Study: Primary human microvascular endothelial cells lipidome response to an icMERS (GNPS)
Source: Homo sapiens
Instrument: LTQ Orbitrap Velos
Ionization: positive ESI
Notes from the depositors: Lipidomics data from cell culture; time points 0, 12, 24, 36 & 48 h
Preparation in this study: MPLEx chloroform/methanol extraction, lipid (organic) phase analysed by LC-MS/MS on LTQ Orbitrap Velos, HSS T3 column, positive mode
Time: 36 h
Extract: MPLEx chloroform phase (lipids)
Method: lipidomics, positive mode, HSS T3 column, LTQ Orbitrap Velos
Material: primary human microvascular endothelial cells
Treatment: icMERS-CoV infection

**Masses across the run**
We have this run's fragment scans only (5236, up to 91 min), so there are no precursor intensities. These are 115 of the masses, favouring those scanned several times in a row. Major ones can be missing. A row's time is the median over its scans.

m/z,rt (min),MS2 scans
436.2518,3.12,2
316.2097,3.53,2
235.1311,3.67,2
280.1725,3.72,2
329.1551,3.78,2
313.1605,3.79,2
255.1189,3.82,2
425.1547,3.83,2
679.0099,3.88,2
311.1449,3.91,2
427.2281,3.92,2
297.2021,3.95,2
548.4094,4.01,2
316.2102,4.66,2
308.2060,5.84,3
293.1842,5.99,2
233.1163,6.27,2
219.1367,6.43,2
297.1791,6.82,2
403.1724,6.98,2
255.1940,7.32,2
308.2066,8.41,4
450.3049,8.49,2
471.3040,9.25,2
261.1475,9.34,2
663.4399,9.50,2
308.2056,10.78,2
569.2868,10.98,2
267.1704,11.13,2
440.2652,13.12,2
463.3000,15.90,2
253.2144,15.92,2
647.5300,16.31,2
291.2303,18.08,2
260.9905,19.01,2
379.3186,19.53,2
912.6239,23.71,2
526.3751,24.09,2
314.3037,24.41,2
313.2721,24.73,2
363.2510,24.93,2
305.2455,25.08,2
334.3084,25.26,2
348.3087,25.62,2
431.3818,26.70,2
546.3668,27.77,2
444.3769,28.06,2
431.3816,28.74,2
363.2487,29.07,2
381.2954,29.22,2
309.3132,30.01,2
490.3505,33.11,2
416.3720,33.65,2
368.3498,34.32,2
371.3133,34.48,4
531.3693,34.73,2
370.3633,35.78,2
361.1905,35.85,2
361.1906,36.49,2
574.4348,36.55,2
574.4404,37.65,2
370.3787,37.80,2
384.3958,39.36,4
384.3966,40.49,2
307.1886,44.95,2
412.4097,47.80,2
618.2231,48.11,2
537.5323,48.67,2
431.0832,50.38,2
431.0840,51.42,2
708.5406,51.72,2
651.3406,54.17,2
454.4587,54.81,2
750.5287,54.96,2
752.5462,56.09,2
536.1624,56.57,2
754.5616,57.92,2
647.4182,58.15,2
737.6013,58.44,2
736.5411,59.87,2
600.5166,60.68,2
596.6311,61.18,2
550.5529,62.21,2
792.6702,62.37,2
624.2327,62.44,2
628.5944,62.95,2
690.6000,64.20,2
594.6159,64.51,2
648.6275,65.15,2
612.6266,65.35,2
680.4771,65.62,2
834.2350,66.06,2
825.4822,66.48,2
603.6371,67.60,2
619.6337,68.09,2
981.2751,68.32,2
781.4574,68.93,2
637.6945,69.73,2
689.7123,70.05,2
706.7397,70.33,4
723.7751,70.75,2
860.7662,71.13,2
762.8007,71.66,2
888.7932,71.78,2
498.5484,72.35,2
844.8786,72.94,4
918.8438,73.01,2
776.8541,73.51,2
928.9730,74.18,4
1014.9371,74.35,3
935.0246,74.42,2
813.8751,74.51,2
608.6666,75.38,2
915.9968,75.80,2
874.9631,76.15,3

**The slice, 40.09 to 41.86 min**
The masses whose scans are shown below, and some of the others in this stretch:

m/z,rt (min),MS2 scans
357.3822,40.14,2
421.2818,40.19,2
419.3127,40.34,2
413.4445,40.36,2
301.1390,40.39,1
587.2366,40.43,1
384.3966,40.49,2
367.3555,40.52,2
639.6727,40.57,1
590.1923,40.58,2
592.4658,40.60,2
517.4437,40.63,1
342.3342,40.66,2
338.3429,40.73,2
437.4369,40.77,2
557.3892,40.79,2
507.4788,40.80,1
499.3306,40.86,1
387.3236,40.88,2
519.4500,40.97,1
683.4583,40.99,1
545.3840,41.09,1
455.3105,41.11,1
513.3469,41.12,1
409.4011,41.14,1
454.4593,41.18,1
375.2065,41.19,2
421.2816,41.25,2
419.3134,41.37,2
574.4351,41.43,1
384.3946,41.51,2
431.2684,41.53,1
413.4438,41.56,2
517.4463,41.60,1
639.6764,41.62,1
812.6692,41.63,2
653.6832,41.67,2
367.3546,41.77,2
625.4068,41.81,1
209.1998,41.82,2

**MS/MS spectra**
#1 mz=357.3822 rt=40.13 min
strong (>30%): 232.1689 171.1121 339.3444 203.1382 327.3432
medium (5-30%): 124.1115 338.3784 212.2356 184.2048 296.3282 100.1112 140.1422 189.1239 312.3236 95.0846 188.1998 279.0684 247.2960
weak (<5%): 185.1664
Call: By mass alone: 140.1422 C9H18N+, 124.1115 C8H14N+, 100.1112 C6H14N+, 95.0846 C7H11+.

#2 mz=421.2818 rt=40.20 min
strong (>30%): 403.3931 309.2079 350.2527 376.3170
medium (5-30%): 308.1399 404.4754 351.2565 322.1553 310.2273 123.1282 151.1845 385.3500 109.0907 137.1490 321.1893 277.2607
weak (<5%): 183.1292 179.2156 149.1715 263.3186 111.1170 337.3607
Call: Ion formula probably C27H37N2O2+. A better scan would help confirm this.

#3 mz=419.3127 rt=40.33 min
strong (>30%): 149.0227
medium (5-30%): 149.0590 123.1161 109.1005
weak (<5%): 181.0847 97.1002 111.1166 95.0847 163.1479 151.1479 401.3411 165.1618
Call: C26H43O4+; most likely C26H42O4 as [M+H]+. No structure assigned.
Chance of each structure for C26H42O4 [M+H]+: Diisononyl phthalate, CC(C)CCCCCCOC(=O)c1ccccc1C(=O)OCCCCCCC(C)C 0.24; 2-(16-methylheptadecoxycarbonyl)benzoic acid, CC(C)CCCCCCCCCCCCCCCOC(=O)c1ccccc1C(=O)O 0.07; 2-octadecoxycarbonylbenzoic acid, CCCCCCCCCCCCCCCCCCOC(=O)c1ccccc1C(=O)O 0.06; Octyl decyl phthalate, CCCCCCCCCCOC(=O)c1ccccc1C(=O)OCCCCCCCC 0.04; bis(2,3-dimethylheptan-2-yl) benzene-1,2-dicarboxylate, CCCCC(C)C(C)(C)OC(=O)c1ccccc1C(=O)OC(C)(C)C(C)CCCC 0.03; not listed 0.56
Peak formulas, by exact mass: 109.1005 C8H13+; 123.1161 C9H15+; 149.0227 C8H5O3+; 149.0590 C9H9O2+; 181.0847 C10H13O3+

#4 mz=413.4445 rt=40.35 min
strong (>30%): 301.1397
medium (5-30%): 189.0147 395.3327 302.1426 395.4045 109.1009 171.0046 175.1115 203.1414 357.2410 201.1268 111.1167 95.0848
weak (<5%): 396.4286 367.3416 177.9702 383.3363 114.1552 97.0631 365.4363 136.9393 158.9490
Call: By mass alone: 111.1167 C8H15+, 109.1009 C8H13+, 95.0848 C7H11+.

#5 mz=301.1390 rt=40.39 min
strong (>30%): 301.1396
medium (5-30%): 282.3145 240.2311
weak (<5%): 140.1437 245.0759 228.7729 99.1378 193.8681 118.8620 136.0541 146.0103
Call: Neutral losses: C4H8 to 245.0759. By mass alone: 140.1437 C9H18N+.

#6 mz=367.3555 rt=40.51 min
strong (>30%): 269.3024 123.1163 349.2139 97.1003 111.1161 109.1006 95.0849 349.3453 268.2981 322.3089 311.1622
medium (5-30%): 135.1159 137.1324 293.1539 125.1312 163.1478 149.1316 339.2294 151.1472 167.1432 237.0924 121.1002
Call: C24H47O2+; most likely C24H46O2 as [M+H]+. No structure assigned.
Peak formulas, by exact mass: 95.0849 C7H11+; 97.1003 C7H13+; 109.1006 C8H13+; 111.1161 C8H15+; 121.1002 C9H13+; 123.1163 C9H15+; 125.1312 C9H17+; 135.1159 C10H15+; 137.1324 C10H17+; 149.1316 C11H17+; 151.1472 C11H19+; 163.1478 C12H19+; 167.1432 C11H19O+; 349.3453 C24H45O+

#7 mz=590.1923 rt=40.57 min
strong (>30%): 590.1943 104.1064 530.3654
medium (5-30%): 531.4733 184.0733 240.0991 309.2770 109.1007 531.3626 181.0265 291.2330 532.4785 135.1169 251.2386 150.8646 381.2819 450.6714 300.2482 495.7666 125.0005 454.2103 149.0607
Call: By mass alone: 135.1169 C10H15+, 109.1007 C8H13+, 104.1064 C5H14NO+.

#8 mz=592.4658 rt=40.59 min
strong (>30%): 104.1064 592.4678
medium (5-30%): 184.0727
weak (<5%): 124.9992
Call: [M+H]+ of LPC O-24:1, C32H66NO6P.
Peak formulas, by exact mass: 104.1064 C5H14NO+; 184.0727 C5H15NO4P+; 592.4678 precursor

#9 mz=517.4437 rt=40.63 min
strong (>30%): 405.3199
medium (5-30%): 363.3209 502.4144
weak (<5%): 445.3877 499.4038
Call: Tentative formulas, best first: C30H61O6+, score 0.69. Top candidate: [M+H]+ of C30H60O6. If C30H61O6+: peaks explained: 445.3877 C26H53O5+, 405.3199 C22H45O6+.

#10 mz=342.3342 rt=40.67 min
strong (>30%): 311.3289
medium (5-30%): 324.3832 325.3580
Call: Composition C21H44NO2+; not identified further.

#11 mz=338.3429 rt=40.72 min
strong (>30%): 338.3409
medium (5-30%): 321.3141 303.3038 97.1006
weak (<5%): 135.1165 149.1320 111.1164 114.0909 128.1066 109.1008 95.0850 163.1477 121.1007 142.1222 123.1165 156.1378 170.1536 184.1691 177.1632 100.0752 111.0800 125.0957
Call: By mass alone: 170.1536 C10H20NO+, 156.1378 C9H18NO+, 142.1222 C8H16NO+, 135.1165 C10H15+, 128.1066 C7H14NO+, 125.0957 C8H13O+, 123.1165 C9H15+, 121.1007 C9H13+, 111.1164 C8H15+, 111.0800 C7H11O+, 109.1008 C8H13+, 97.1006 C7H13+, 95.0850 C7H11+.

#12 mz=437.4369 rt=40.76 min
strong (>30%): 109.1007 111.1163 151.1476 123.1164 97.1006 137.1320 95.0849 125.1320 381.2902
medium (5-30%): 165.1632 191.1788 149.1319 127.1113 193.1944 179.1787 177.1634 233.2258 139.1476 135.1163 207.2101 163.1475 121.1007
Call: By mass alone: 165.1632 C12H21+, 163.1475 C12H19+, 151.1476 C11H19+, 149.1319 C11H17+, 139.1476 C10H19+, 137.1320 C10H17+, 135.1163 C10H15+, 127.1113 C8H15O+, 125.1320 C9H17+, 123.1164 C9H15+, 121.1007 C9H13+, 111.1163 C8H15+, 109.1007 C8H13+, 97.1006 C7H13+, 95.0849 C7H11+.

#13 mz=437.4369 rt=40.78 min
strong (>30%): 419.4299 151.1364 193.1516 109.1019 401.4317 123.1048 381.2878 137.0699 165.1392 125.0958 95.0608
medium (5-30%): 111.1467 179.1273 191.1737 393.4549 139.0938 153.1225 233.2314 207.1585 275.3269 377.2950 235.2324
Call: By mass alone: 125.0958 C8H13O+, 95.0608 C5H7N2+.

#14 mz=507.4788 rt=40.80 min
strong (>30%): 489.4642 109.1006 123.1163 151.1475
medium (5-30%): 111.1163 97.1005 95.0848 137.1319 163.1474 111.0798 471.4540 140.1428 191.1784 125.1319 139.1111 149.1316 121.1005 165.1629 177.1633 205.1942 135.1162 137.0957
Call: By mass alone: 165.1629 C12H21+, 163.1474 C12H19+, 151.1475 C11H19+, 149.1316 C11H17+, 140.1428 C9H18N+, 137.1319 C10H17+, 137.0957 C9H13O+, 135.1162 C10H15+, 125.1319 C9H17+, 123.1163 C9H15+, 121.1005 C9H13+, 111.1163 C8H15+, 109.1006 C8H13+, 97.1005 C7H13+, 95.0848 C7H11+.

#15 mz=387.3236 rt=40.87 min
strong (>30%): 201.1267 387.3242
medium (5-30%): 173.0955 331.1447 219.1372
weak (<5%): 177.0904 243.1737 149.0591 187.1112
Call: Ion formula probably C26H43O2+.
Peak formulas, by exact mass: 173.0955 C12H13O+; 177.0904 C11H13O2+; 201.1267 C14H17O+; 219.1372 C14H19O2+; 387.3242 precursor

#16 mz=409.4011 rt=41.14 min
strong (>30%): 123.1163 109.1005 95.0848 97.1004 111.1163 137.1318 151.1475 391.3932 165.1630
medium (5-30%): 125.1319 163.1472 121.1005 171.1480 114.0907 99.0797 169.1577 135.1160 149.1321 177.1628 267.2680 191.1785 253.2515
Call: C27H53O2+; most likely C27H52O2 as [M+H]+. No structure assigned.
Peak formulas, by exact mass: 95.0848 C7H11+; 97.1004 C7H13+; 99.0797 C6H11O+; 109.1005 C8H13+; 111.1163 C8H15+; 121.1005 C9H13+; 123.1163 C9H15+; 125.1319 C9H17+; 135.1160 C10H15+; 137.1318 C10H17+; 149.1321 C11H17+; 151.1475 C11H19+; 163.1472 C12H19+; 165.1630 C12H21+; 169.1577 C11H21O+; 177.1628 C13H21+; 191.1785 C14H23+; 253.2515 C17H33O+; 267.2680 C18H35O+; 391.3932 C27H51O+

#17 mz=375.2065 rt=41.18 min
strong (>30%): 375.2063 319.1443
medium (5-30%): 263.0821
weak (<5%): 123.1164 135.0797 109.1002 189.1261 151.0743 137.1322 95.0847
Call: Neutral losses: C4H8 to 319.1443. Tentative formulas, best first: C22H32O3P+, score 0.81. If C22H32O3P+: assigned ions: 319.1443 C18H24O3P+, 263.0821 C14H16O3P+.

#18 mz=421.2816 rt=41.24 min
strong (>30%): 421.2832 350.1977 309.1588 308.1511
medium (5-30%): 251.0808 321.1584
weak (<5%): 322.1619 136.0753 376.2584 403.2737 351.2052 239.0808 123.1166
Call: C27H37N2O2+; most likely C27H36N2O2 as [M+H]+. No structure assigned.
Chance of each structure for C27H36N2O2 [M+H]+: CCCCCCCCNc1ccc(NCCCCC)c2c1C(=O)c1ccccc1C2=O (in silico) 0.16; CCCCC(CC)CNc1ccc(NCCC(C)C)c2c1C(=O)c1ccccc1C2=O 0.12; not listed 0.72
Peak formulas, by exact mass: 136.0753 C8H10NO+; 251.0808 C15H11N2O2+; 308.1511 C19H20N2O2+•; 309.1588 C19H21N2O2+; 321.1584 C20H21N2O2+; 350.1977 C22H26N2O2+•; 351.2052 C22H27N2O2+; 403.2737 C27H35N2O+; 421.2832 precursor

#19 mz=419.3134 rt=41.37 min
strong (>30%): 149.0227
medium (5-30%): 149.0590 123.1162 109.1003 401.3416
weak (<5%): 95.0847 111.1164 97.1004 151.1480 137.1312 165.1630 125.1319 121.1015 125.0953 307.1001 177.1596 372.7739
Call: C26H43O4+; most likely C26H42O4 as [M+H]+. No structure assigned. Likely class: Benzene and substituted derivatives.
Chance of each structure for C26H42O4 [M+H]+: Diisononyl phthalate, CC(C)CCCCCCOC(=O)c1ccccc1C(=O)OCCCCCCC(C)C 0.24; 2-(16-methylheptadecoxycarbonyl)benzoic acid, CC(C)CCCCCCCCCCCCCCCOC(=O)c1ccccc1C(=O)O 0.07; 2-octadecoxycarbonylbenzoic acid, CCCCCCCCCCCCCCCCCCOC(=O)c1ccccc1C(=O)O 0.06; Octyl decyl phthalate, CCCCCCCCCCOC(=O)c1ccccc1C(=O)OCCCCCCCC 0.04; bis(2,3-dimethylheptan-2-yl) benzene-1,2-dicarboxylate, CCCCC(C)C(C)(C)OC(=O)c1ccccc1C(=O)OC(C)(C)C(C)CCCC 0.03; not listed 0.56
Peak formulas, by exact mass: 95.0847 C7H11+; 109.1003 C8H13+; 111.1164 C8H15+; 123.1162 C9H15+; 149.0227 C8H5O3+; 149.0590 C9H9O2+

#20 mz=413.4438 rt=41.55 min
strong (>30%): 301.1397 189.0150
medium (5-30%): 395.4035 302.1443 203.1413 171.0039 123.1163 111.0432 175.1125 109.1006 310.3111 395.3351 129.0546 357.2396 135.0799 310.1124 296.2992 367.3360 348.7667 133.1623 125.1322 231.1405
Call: By mass alone: 135.0799 C9H11O+, 129.0546 C6H9O3+, 125.1322 C9H17+, 123.1163 C9H15+, 109.1006 C8H13+.

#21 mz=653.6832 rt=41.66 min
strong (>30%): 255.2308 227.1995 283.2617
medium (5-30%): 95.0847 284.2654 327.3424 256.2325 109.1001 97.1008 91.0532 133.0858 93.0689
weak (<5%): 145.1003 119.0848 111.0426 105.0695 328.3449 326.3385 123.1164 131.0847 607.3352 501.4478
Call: By mass alone: 133.0858 C6H13O3+, 109.1001 C8H13+, 97.1008 C7H13+, 95.0847 C7H11+, 93.0689 C7H9+, 91.0532 C7H7+.

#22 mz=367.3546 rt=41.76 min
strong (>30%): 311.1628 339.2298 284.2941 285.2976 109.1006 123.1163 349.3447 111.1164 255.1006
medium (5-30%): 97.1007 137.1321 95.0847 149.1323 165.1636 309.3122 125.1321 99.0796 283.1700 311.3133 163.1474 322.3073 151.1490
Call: C24H47O2+; most likely C24H46O2 as [M+H]+. No structure assigned.

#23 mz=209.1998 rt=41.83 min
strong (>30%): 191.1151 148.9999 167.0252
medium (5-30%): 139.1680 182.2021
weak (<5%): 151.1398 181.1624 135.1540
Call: Composition C13H25N2+; not identified further. A better scan would help confirm this. Some main peaks are unassigned, so the spectrum may be mixed.

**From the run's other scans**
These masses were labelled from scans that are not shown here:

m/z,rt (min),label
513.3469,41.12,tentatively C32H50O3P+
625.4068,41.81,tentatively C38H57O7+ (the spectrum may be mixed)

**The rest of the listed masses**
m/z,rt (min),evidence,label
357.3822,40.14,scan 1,unknown
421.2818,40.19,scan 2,tentatively C27H37N2O2+
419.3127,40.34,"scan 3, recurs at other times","probably C26H42O4 [M+H]+ (perhaps background, or a peak's tail)"
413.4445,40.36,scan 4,unknown
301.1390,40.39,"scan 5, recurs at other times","unknown (perhaps background, or a peak's tail)"
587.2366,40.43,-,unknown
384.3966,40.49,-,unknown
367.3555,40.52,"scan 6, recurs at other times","probably C24H46O2 [M+H]+ (perhaps background, or a peak's tail)"
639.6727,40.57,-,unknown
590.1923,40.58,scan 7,unknown
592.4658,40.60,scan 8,"LPC O-24:1, C32H66NO6P [M+H]+"
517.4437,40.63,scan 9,unknown
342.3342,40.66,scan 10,probably C21H44NO2+
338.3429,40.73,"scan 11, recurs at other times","unknown (perhaps background, or a peak's tail)"
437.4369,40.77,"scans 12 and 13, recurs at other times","unknown (perhaps background, or a peak's tail)"
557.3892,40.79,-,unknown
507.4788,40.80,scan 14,unknown
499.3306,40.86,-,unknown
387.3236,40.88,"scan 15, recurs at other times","tentatively C26H43O2+ (perhaps background, or a peak's tail)"
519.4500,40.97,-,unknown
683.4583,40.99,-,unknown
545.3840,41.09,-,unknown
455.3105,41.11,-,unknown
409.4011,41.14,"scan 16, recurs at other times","probably C27H52O2 [M+H]+ (perhaps background, or a peak's tail)"
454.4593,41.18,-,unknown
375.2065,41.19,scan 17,unknown
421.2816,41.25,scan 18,probably C27H36N2O2 [M+H]+
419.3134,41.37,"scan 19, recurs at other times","probably C26H42O4 [M+H]+ (perhaps background, or a peak's tail)"
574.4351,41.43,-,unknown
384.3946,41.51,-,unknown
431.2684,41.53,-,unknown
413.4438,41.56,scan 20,unknown
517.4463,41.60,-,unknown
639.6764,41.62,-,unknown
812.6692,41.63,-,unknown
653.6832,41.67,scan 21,unknown
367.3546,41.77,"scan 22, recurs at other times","probably C24H46O2 [M+H]+ (perhaps background, or a peak's tail)"
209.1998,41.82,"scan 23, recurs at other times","probably C13H25N2+ (the spectrum may be mixed) (perhaps background, or a peak's tail)"